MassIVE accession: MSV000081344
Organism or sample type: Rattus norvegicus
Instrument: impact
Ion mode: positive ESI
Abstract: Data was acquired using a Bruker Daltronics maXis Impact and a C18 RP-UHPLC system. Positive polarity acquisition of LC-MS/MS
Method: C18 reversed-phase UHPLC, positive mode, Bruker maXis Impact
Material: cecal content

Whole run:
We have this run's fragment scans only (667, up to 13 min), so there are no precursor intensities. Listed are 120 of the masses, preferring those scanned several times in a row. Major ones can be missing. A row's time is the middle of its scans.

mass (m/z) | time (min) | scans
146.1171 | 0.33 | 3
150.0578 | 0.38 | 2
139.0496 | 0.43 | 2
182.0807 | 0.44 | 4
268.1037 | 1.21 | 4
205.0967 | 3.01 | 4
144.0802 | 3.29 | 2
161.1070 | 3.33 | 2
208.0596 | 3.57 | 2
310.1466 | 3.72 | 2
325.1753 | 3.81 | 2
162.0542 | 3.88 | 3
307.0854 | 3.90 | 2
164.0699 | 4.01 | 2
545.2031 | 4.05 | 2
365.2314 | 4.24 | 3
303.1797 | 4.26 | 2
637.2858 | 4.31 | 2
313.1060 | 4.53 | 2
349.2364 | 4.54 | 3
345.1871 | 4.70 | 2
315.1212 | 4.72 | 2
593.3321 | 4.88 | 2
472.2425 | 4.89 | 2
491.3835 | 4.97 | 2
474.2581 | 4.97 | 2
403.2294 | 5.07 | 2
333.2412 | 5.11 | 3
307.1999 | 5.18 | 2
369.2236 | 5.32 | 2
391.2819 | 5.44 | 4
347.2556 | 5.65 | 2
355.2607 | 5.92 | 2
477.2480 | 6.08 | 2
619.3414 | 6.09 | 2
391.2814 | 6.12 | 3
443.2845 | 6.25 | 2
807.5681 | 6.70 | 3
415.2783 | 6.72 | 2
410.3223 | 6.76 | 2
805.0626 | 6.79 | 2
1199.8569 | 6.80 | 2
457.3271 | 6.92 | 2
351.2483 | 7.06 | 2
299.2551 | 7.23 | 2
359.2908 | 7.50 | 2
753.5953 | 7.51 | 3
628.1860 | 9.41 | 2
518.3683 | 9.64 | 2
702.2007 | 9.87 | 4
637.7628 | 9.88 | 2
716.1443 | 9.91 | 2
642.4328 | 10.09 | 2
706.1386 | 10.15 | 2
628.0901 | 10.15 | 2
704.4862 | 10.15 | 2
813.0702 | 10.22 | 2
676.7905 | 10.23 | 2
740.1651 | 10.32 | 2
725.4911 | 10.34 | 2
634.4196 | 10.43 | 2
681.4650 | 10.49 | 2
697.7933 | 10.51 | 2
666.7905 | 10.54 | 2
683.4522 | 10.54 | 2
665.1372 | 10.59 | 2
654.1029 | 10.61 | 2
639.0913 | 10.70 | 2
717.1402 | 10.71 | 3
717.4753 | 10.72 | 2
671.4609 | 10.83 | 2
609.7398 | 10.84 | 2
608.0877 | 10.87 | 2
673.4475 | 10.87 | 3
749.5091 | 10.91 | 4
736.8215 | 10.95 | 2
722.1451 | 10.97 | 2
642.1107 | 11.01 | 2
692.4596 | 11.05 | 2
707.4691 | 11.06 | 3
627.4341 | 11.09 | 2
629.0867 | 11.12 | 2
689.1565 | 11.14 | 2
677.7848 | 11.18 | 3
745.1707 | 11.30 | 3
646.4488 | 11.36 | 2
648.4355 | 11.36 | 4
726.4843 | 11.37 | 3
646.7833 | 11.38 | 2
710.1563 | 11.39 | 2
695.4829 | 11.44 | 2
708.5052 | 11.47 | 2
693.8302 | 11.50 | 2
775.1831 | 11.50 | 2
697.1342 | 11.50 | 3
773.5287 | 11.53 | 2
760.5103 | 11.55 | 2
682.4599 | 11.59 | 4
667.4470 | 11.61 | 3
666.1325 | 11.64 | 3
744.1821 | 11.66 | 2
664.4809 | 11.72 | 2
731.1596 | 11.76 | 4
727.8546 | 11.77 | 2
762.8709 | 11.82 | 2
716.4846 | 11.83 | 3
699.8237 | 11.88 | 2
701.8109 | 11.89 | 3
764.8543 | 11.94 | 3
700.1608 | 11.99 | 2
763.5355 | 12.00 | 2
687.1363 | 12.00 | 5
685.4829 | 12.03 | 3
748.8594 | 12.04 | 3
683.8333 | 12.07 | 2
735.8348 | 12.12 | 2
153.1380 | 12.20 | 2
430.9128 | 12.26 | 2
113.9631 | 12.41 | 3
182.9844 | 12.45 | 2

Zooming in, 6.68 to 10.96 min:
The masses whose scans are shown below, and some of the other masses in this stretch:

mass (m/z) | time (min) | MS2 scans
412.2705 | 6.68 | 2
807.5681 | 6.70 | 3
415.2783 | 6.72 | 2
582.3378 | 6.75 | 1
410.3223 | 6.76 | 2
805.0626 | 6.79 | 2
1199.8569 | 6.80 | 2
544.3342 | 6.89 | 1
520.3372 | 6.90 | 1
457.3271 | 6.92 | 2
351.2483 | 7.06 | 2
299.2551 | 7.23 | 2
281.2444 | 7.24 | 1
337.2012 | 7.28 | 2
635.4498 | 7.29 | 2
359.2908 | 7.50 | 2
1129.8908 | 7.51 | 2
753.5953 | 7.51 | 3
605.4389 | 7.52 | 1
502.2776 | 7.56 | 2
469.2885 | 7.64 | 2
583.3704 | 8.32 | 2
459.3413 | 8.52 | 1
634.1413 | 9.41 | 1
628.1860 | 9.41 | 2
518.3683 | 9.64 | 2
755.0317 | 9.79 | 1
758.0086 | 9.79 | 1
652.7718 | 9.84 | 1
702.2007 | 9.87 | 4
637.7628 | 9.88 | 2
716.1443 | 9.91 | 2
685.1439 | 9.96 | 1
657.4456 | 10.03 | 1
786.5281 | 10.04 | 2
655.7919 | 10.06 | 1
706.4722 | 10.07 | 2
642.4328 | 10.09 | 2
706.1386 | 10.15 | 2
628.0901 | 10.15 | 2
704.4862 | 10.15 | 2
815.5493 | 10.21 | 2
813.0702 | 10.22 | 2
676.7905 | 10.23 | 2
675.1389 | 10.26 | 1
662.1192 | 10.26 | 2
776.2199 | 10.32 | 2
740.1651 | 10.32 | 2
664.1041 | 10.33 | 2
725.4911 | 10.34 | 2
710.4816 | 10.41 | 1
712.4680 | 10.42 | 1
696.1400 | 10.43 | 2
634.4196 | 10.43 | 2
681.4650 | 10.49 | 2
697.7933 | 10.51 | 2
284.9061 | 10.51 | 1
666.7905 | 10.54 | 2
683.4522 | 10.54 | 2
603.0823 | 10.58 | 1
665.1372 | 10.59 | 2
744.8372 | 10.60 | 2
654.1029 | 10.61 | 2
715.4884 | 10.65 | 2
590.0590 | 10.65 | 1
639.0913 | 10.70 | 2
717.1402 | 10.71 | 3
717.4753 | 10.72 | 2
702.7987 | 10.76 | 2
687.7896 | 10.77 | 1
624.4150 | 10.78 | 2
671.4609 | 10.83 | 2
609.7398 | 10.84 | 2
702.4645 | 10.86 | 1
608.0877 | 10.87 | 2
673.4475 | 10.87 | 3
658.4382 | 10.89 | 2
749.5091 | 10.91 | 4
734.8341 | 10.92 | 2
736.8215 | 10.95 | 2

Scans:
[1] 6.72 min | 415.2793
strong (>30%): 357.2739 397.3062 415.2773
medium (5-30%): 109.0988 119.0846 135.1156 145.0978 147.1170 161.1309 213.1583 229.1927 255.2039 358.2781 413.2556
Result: [M+Na]+ of C24H40O4; probably ChenoDeoxyCholic acid, CC(CCC(=O)O)C1CCC2C3C(O)CC4CC(O)CCC4(C)C3CCC12C or a near isomer. (p = 0.80). Class: Steroids and steroid derivatives.
Fragment ions: m/z 119.0846 C9H11+ | m/z 147.1170 C11H15+ | m/z 415.2773 C24H40NaO4+ precursor

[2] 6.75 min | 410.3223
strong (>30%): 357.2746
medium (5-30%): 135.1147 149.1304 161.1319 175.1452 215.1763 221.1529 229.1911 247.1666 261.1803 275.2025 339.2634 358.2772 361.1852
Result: Comes out with scan 1, and together they fit one molecule, C24H40O4, as [M+Na]+ there and [M+NH4]+ here. From this scan alone: [M+NH4]+ of C24H40O4; probably Deoxycholic acid, CC(CCC(=O)O)C1CCC2C3CCC4CC(O)CCC4(C)C3CC(O)C12C or a near isomer. (p = 0.82). Class: Steroids and steroid derivatives.
Fragment ions: m/z 135.1147 C10H15+ | m/z 149.1304 C11H17+ | m/z 161.1319 C12H17+ | m/z 215.1763 C16H23+ | m/z 221.1529 C14H21O2+ | m/z 339.2634 C24H35O+ | m/z 357.2746 C24H37O2+ loss of 2 H2O + NH3
Candidates for C24H40O4 [M+NH4]+, with the chance of each: Deoxycholic acid, CC(CCC(=O)O)C1CCC2C3CCC4CC(O)CCC4(C)C3CC(O)C12C 0.40 | Hyodeoxycholic acid, CC(CCC(=O)O)C1CCC2C3CC(O)C4CC(O)CCC4(C)C3CCC12C 0.08 | ChenoDeoxyCholic acid, CC(CCC(=O)O)C1CCC2C3C(O)CC4CC(O)CCC4(C)C3CCC12C 0.08 | CC(CCC(=O)O)C1CCC2C3CCC4CC(O)CCC4(C)C3C(O)CC12C 0.04 | 11beta,12beta-Dihydroxy-5beta-cholan-24-oic Acid, CC(CCC(=O)O)C1CCC2C3CCC4CCCCC4(C)C3C(O)C(O)C12C 0.04 | none of these 0.36

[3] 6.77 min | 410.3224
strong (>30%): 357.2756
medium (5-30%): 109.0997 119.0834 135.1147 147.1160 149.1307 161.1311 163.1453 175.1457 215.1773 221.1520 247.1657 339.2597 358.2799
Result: Elutes with scan 1, and together they fit one molecule, C24H40O4, as [M+Na]+ there and [M+NH4]+ here. The ion is then C24H44NO4+.
Fragment ions: m/z 109.0997 C8H13+ | m/z 119.0834 C9H11+ | m/z 135.1147 C10H15+ | m/z 147.1160 C11H15+ | m/z 149.1307 C11H17+ | m/z 161.1311 C12H17+ | m/z 175.1457 C13H19+ | m/z 215.1773 C16H23+ | m/z 221.1520 C14H21O2+ | m/z 357.2756 C24H37O2+ loss of 2 H2O + NH3
Candidates for C24H40O4 [M+NH4]+, with the chance of each: Deoxycholic acid, CC(CCC(=O)O)C1CCC2C3CCC4CC(O)CCC4(C)C3CC(O)C12C 0.11 | ChenoDeoxyCholic acid, CC(CCC(=O)O)C1CCC2C3C(O)CC4CC(O)CCC4(C)C3CCC12C 0.04 | Hyodeoxycholic acid, CC(CCC(=O)O)C1CCC2C3CC(O)C4CC(O)CCC4(C)C3CCC12C 0.04 | Avideoxycholic acid, CC(CCC(=O)O)C1C(O)CC2C3CCC4CC(O)CCC4(C)C3CCC21C 0.03 | none of these 0.78

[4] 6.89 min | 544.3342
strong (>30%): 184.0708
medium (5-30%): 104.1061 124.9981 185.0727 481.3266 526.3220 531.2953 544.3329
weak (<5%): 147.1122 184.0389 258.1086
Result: Likely the lipid LPC 20:4 (C28H50NO7P, [M+H]+). (p = 0.88).
Fragment ions: m/z 104.1061 C5H14NO+ | m/z 124.9981 C2H6O4P+ | m/z 184.0389 C11H6NO2+ | m/z 184.0708 C5H15NO4P+ | m/z 526.3220 C28H49NO6P+ loss of H2O | m/z 544.3329 C28H51NO7P+ precursor

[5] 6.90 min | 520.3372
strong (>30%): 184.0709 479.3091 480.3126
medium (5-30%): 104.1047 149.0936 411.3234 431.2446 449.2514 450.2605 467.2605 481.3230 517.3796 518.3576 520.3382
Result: The ion is C26H51NO7P+. (p = 0.95). Class: Glycerophospholipids.
Fragment ions: m/z 104.1047 C5H14NO+ | m/z 149.0936 C10H13O+ | m/z 184.0709 C5H15NO4P+ | m/z 411.3234 C21H48O5P+ | m/z 450.2605 C21H41NO7P+ loss of C5H10 | m/z 479.3091 C24H48O7P+ loss of C2H3N | m/z 481.3230 C24H50O7P+ loss of C2HN | m/z 520.3382 C26H51NO7P+ precursor

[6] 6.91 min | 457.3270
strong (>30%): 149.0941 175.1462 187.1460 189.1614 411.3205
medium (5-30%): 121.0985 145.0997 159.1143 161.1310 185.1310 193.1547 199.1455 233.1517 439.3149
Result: C29H45O4+; most likely C29H44O4 as [M+H]+. No structure assigned. (p = 0.86).
Fragment ions: m/z 145.0997 C11H13+ | m/z 149.0941 C10H13O+ | m/z 159.1143 C12H15+ | m/z 161.1310 C12H17+ | m/z 175.1462 C13H19+ | m/z 185.1310 C14H17+ | m/z 187.1460 C14H19+ | m/z 189.1614 C14H21+ | m/z 199.1455 C15H19+ | m/z 233.1517 C15H21O2+ | m/z 411.3205 C28H43O2+ loss of CH2O2 | m/z 439.3149 C29H43O3+ loss of H2O
Candidates for C29H44O4 [M+H]+, with the chance of each: 30-Norhederagenin, C=C1CCC2(C(=O)O)CCC3(C)C(=CCC4C5(C)CCC(O)C(C)(CO)C5CCC43C)C2C1 0.11 | CC(C)=CCCC1=C2C(CC3(C)C2CC(O)C2C4(C)CCC(O)C(C)C4CCC23C)OC1=O 0.04 | none of these 0.85

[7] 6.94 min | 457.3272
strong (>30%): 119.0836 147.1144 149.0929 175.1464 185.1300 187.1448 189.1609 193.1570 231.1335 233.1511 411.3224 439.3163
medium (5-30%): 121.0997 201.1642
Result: Ion formula probably C29H45O4+. A better scan would help confirm this. (p = 0.80).
Fragment ions: m/z 119.0836 C9H11+ | m/z 121.0997 C9H13+ | m/z 147.1144 C11H15+ | m/z 175.1464 C13H19+ | m/z 185.1300 C14H17+ | m/z 189.1609 C14H21+ | m/z 193.1570 C13H21O+ | m/z 201.1642 C15H21+ | m/z 233.1511 C15H21O2+ | m/z 411.3224 C28H43O2+ loss of CH2O2 | m/z 439.3163 C29H43O3+ loss of H2O
Candidates for C29H44O4 [M+H]+, with the chance of each: 30-Norhederagenin, C=C1CCC2(C(=O)O)CCC3(C)C(=CCC4C5(C)CCC(O)C(C)(CO)C5CCC43C)C2C1 0.10 | none of these 0.90

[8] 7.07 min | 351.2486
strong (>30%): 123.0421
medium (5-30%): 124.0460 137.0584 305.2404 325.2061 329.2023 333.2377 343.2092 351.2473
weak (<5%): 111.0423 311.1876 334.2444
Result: Precursor loses H2O to 333.2377. Tentative formulas, best first: C19H36NaO4+ 0.10.

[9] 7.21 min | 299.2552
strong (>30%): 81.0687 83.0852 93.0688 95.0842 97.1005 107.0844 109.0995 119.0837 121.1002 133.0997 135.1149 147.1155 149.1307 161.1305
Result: A weak lead: FA 18:1;O, C18H34O3, [M+H]+. (p = 0.51).
Fragment ions: m/z 81.0687 C6H9+ | m/z 83.0852 C6H11+ | m/z 93.0688 C7H9+ | m/z 95.0842 C7H11+ | m/z 97.1005 C7H13+ | m/z 107.0844 C8H11+ | m/z 109.0995 C8H13+ | m/z 119.0837 C9H11+ | m/z 121.1002 C9H13+ | m/z 133.0997 C10H13+ | m/z 135.1149 C10H15+ | m/z 147.1155 C11H15+ | m/z 149.1307 C11H17+ | m/z 161.1305 C12H17+

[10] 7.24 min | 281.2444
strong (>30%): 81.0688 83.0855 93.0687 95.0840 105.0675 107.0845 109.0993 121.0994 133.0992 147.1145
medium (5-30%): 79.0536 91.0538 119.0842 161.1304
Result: Appears at about the same time as scan 9, and together they fit one molecule, C18H34O3, as [M+H]+ there and [M+H-H2O]+ here. So this ion is probably C18H33O2+.
Fragment ions: m/z 79.0536 C6H7+ | m/z 81.0688 C6H9+ | m/z 83.0855 C6H11+ | m/z 91.0538 C7H7+ | m/z 93.0687 C7H9+ | m/z 95.0840 C7H11+ | m/z 107.0845 C8H11+ | m/z 109.0993 C8H13+ | m/z 119.0842 C9H11+ | m/z 121.0994 C9H13+ | m/z 133.0992 C10H13+ | m/z 147.1145 C11H15+

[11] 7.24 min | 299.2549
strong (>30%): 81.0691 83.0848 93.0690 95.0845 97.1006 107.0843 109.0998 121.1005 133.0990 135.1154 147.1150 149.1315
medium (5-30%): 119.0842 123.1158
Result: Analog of FA 18:2; mass difference +18.0106, +H2O. That gives C18H35O3+. Likely change: water added: a hydrated form, or a less dehydrated ion of the same compound. The scaffold is a hypothesis.
Fragment ions: m/z 81.0691 C6H9+ | m/z 83.0848 C6H11+ | m/z 93.0690 C7H9+ | m/z 95.0845 C7H11+ | m/z 97.1006 C7H13+ | m/z 107.0843 C8H11+ | m/z 109.0998 C8H13+ | m/z 119.0842 C9H11+ | m/z 121.1005 C9H13+ | m/z 123.1158 C9H15+ | m/z 133.0990 C10H13+ | m/z 135.1154 C10H15+ | m/z 147.1150 C11H15+ | m/z 149.1315 C11H17+

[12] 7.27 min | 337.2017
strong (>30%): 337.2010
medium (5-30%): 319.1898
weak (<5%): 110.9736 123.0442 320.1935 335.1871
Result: Ion formula probably C19H30ClN2O+. A better scan would help confirm this. (p = 0.73).
Fragment ions: m/z 110.9736 C4ClN2+ | m/z 319.1898 C19H28ClN2+ loss of H2O | m/z 337.2010 C19H30ClN2O+ precursor
Candidates for C19H29ClN2O [M+H]+, with the chance of each: CN1CCN(CC(c2cccc(Cl)c2)C2(O)CCCCC2)CC1 0.27 | none of these 0.73

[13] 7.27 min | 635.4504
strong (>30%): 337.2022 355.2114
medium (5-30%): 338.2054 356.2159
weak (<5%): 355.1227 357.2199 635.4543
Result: Tentative formulas, best first: C37H63O8+ 0.22.

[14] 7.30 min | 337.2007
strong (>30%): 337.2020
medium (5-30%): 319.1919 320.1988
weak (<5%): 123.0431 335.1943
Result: Ion formula probably C19H30ClN2O+. A better scan would help confirm this. (p = 0.73).
Fragment ions: m/z 319.1919 C19H28ClN2+ loss of H2O | m/z 337.2020 C19H30ClN2O+ precursor
Candidates for C19H29ClN2O [M+H]+, with the chance of each: CN1CCN(CC(c2cccc(Cl)c2)C2(O)CCCCC2)CC1 0.27 | none of these 0.73

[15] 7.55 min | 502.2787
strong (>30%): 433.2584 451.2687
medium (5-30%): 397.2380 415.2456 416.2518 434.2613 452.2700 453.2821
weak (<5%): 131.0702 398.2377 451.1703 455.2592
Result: Tentative formulas, best first: C28H40NO7+ 0.35.

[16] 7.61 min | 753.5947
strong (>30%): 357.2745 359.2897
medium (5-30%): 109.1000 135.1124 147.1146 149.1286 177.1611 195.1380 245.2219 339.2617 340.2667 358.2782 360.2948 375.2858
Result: Ion formula probably C48H81O6+. (p = 0.69). Class: Steroids and steroid derivatives.
Fragment ions: m/z 109.1000 C8H13+ | m/z 147.1146 C11H15+ | m/z 177.1611 C13H21+ | m/z 195.1380 C12H19O2+ | m/z 357.2745 C24H37O2+ | m/z 359.2897 C24H39O2+ | m/z 375.2858 C24H39O3+

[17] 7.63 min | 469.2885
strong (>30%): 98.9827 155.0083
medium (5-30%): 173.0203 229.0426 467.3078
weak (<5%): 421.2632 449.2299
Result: A weak lead: LPG O-16:1, C22H45O8P, [M+H]+. (p = 0.69).
Fragment ions: m/z 98.9827 H4O4P+ | m/z 155.0083 C3H8O5P+ | m/z 173.0203 C3H10O6P+

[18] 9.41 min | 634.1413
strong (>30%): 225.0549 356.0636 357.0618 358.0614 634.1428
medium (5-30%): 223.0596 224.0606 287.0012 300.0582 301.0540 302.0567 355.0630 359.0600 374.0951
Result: Tentative formulas, best first: C28H28NO16+ 0.14.

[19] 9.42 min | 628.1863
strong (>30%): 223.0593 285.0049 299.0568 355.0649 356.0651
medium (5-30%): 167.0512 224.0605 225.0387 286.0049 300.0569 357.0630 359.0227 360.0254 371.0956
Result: Reads as siloxane background ion. (p = 0.95)

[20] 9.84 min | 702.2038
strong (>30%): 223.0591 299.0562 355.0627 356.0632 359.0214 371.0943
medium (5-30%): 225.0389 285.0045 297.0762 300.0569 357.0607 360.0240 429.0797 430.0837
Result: Reads as siloxane background ion. (p = 0.95)

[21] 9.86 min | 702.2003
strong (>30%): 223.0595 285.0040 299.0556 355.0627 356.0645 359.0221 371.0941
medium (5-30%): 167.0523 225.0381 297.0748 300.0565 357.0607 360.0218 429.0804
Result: Reads as siloxane background ion. (p = 0.95)

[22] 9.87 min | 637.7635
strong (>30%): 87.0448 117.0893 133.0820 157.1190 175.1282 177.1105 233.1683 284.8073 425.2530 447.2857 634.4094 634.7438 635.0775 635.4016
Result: By mass alone: 87.0448 C4H7O2+.

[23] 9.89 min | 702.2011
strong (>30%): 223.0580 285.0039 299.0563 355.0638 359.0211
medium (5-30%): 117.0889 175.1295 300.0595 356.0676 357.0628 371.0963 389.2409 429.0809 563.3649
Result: Reads as siloxane background ion. (p = 0.95)

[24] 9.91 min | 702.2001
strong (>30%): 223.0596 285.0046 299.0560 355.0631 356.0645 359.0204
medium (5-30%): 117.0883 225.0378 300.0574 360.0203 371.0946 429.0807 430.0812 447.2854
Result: Reads as siloxane background ion. (p = 0.95)

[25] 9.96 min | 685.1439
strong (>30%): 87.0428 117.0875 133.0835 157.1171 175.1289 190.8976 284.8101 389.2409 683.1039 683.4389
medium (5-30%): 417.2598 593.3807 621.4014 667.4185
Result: By mass alone: 87.0428 C4H7O2+.

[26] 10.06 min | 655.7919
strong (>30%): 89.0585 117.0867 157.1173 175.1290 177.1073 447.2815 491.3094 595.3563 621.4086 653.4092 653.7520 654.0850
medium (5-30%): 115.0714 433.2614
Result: By mass alone: 89.0585 C4H9O2+. Possible markers: 89.0585 (polyethylene glycol unit).

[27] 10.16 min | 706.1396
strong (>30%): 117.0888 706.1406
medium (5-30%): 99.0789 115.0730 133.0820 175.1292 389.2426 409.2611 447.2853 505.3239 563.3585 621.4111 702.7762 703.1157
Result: No confident match or formula.

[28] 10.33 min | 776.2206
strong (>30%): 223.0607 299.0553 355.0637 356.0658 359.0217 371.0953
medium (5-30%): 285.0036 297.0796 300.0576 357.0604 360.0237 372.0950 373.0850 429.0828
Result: Reads as siloxane background ion. (p = 0.95)

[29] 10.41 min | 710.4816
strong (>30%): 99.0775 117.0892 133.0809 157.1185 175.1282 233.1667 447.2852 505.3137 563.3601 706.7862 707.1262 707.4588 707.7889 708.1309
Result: No annotation.

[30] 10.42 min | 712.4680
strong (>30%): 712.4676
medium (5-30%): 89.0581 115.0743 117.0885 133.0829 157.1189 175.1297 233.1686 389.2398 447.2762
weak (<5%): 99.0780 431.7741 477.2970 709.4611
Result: By mass alone: 89.0581 C4H9O2+. Possible markers: 89.0581 (polyethylene glycol unit).

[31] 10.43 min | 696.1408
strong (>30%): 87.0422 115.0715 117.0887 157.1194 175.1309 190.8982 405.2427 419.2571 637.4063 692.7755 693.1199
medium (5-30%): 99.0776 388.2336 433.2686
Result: By mass alone: 87.0422 C4H7O2+.

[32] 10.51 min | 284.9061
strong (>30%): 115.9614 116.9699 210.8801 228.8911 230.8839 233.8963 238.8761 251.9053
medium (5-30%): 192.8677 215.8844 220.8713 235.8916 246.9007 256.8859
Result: Reads as inorganic or metal-containing ion. (p = 0.80)

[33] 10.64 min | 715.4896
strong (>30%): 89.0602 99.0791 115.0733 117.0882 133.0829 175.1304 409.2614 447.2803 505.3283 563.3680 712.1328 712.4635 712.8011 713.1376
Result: By mass alone: 89.0602 C4H9O2+. Possible markers: 89.0602 (polyethylene glycol unit).

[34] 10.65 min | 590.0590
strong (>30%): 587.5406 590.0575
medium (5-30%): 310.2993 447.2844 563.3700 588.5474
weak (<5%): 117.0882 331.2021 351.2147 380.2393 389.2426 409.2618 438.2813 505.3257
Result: Reads as inorganic or metal-containing ion. A better scan would help confirm this. (p = 0.68)

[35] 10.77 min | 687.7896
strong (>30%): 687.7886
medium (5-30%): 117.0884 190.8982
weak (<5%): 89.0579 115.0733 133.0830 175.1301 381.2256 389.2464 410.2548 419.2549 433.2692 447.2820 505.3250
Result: By mass alone: 89.0579 C4H9O2+. Possible markers: 89.0579 (polyethylene glycol unit).

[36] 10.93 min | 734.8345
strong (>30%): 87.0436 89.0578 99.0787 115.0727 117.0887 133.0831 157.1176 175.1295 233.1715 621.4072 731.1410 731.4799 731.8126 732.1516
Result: By mass alone: 89.0578 C4H9O2+, 87.0436 C4H7O2+. Possible markers: 89.0578 (polyethylene glycol unit).

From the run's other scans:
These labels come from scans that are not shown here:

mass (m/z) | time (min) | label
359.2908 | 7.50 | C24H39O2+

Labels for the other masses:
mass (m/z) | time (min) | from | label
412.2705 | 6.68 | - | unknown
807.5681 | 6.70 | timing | probably [2M+Na]+ of the molecule that gives 410.3223 (likely Deoxycholic acid or an isomer)
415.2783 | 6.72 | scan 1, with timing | likely ChenoDeoxyCholic acid or an isomer, C24H40O4 [M+Na]+, though it may just be [M+Na]+ of the molecule that gives 410.3223 (likely Deoxycholic acid or an isomer)
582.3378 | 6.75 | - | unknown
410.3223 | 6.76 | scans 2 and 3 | likely Deoxycholic acid or an isomer, C24H40O4 [M+NH4]+
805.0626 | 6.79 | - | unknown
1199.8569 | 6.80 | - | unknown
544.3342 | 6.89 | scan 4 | likely LPC 20:4, C28H50NO7P [M+H]+
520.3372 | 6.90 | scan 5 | C26H51NO7P+
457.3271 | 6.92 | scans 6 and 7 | probably C29H44O4 [M+H]+
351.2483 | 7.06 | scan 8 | unknown
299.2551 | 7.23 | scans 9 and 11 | tentatively FA 18:1;O, C18H34O3 [M+H]+
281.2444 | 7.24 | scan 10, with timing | probably [M+H-H2O]+ of the molecule that gives 299.2551 (tentatively FA 18:1;O)
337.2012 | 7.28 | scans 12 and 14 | tentatively C19H30ClN2O+
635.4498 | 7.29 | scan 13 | unknown
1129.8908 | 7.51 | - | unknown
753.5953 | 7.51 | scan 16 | tentatively C48H81O6+
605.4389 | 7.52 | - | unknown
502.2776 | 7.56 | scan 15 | unknown
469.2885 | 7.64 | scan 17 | tentatively LPG O-16:1, C22H45O8P [M+H]+
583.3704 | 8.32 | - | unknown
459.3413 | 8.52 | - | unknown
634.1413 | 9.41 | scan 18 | unknown
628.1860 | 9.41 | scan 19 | probably a siloxane background ion
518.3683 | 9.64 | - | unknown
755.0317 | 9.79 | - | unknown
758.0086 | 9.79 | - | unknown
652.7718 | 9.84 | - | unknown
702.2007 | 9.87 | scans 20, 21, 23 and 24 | probably a siloxane background ion
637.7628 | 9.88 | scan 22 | unknown
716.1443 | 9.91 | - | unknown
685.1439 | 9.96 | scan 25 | unknown
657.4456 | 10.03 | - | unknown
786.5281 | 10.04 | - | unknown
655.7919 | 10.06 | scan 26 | unknown
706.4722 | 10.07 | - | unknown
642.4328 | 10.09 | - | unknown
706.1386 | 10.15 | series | probably an ethoxylated polymer, in a series 44.026 Da apart in neutral mass
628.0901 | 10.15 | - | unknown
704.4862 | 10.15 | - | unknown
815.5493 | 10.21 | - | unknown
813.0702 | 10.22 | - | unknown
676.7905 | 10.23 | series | probably an ethoxylated polymer, in a series 44.026 Da apart in neutral mass
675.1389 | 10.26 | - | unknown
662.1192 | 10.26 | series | probably an ethoxylated polymer, in a series 44.026 Da apart in neutral mass
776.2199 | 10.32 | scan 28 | probably a siloxane background ion
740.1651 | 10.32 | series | probably an ethoxylated polymer, in a series 44.026 Da apart in neutral mass
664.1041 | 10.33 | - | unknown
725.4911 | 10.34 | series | probably an ethoxylated polymer, in a series 44.026 Da apart in neutral mass
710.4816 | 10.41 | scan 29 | unknown
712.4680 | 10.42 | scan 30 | unknown
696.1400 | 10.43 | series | probably an ethoxylated polymer, in a series 44.026 Da apart in neutral mass
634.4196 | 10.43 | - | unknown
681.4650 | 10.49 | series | probably an ethoxylated polymer, in a series 44.026 Da apart in neutral mass
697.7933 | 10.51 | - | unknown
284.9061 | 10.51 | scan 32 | probably an inorganic or metal-containing ion
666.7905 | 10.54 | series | probably an ethoxylated polymer, in a series 44.026 Da apart in neutral mass
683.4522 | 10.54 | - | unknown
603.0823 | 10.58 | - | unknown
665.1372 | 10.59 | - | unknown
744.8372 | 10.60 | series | probably an ethoxylated polymer, in a series 44.026 Da apart in neutral mass
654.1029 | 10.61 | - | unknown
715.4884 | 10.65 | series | probably an ethoxylated polymer, in a series 44.026 Da apart in neutral mass
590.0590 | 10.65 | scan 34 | probably an inorganic or metal-containing ion
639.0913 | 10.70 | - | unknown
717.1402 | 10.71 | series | probably an ethoxylated polymer, in a series 44.026 Da apart in neutral mass
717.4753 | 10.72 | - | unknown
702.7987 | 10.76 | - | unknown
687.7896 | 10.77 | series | probably an ethoxylated polymer, in a series 44.026 Da apart in neutral mass
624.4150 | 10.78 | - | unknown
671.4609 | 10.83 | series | probably an ethoxylated polymer, in a series 44.026 Da apart in neutral mass
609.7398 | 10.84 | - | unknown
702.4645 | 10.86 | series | probably an ethoxylated polymer, in a series 44.026 Da apart in neutral mass
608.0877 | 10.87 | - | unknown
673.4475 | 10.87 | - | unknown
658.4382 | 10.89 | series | probably an ethoxylated polymer, in a series 44.026 Da apart in neutral mass
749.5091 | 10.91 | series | probably an ethoxylated polymer, in a series 44.026 Da apart in neutral mass
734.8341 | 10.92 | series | probably an ethoxylated polymer, in a series 44.026 Da apart in neutral mass
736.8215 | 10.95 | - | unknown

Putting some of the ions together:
- At 6.76 min, 2 masses probably come from one molecule, likely Deoxycholic acid or an isomer (C24H40O4): 410.3223 [M+NH4]+ and 807.5681 [2M+Na]+.
- At 7.23 min, 2 masses probably come from one molecule, tentatively FA 18:1;O (C18H34O3): 299.2551 [M+H]+ and 281.2444 [M+H-H2O]+.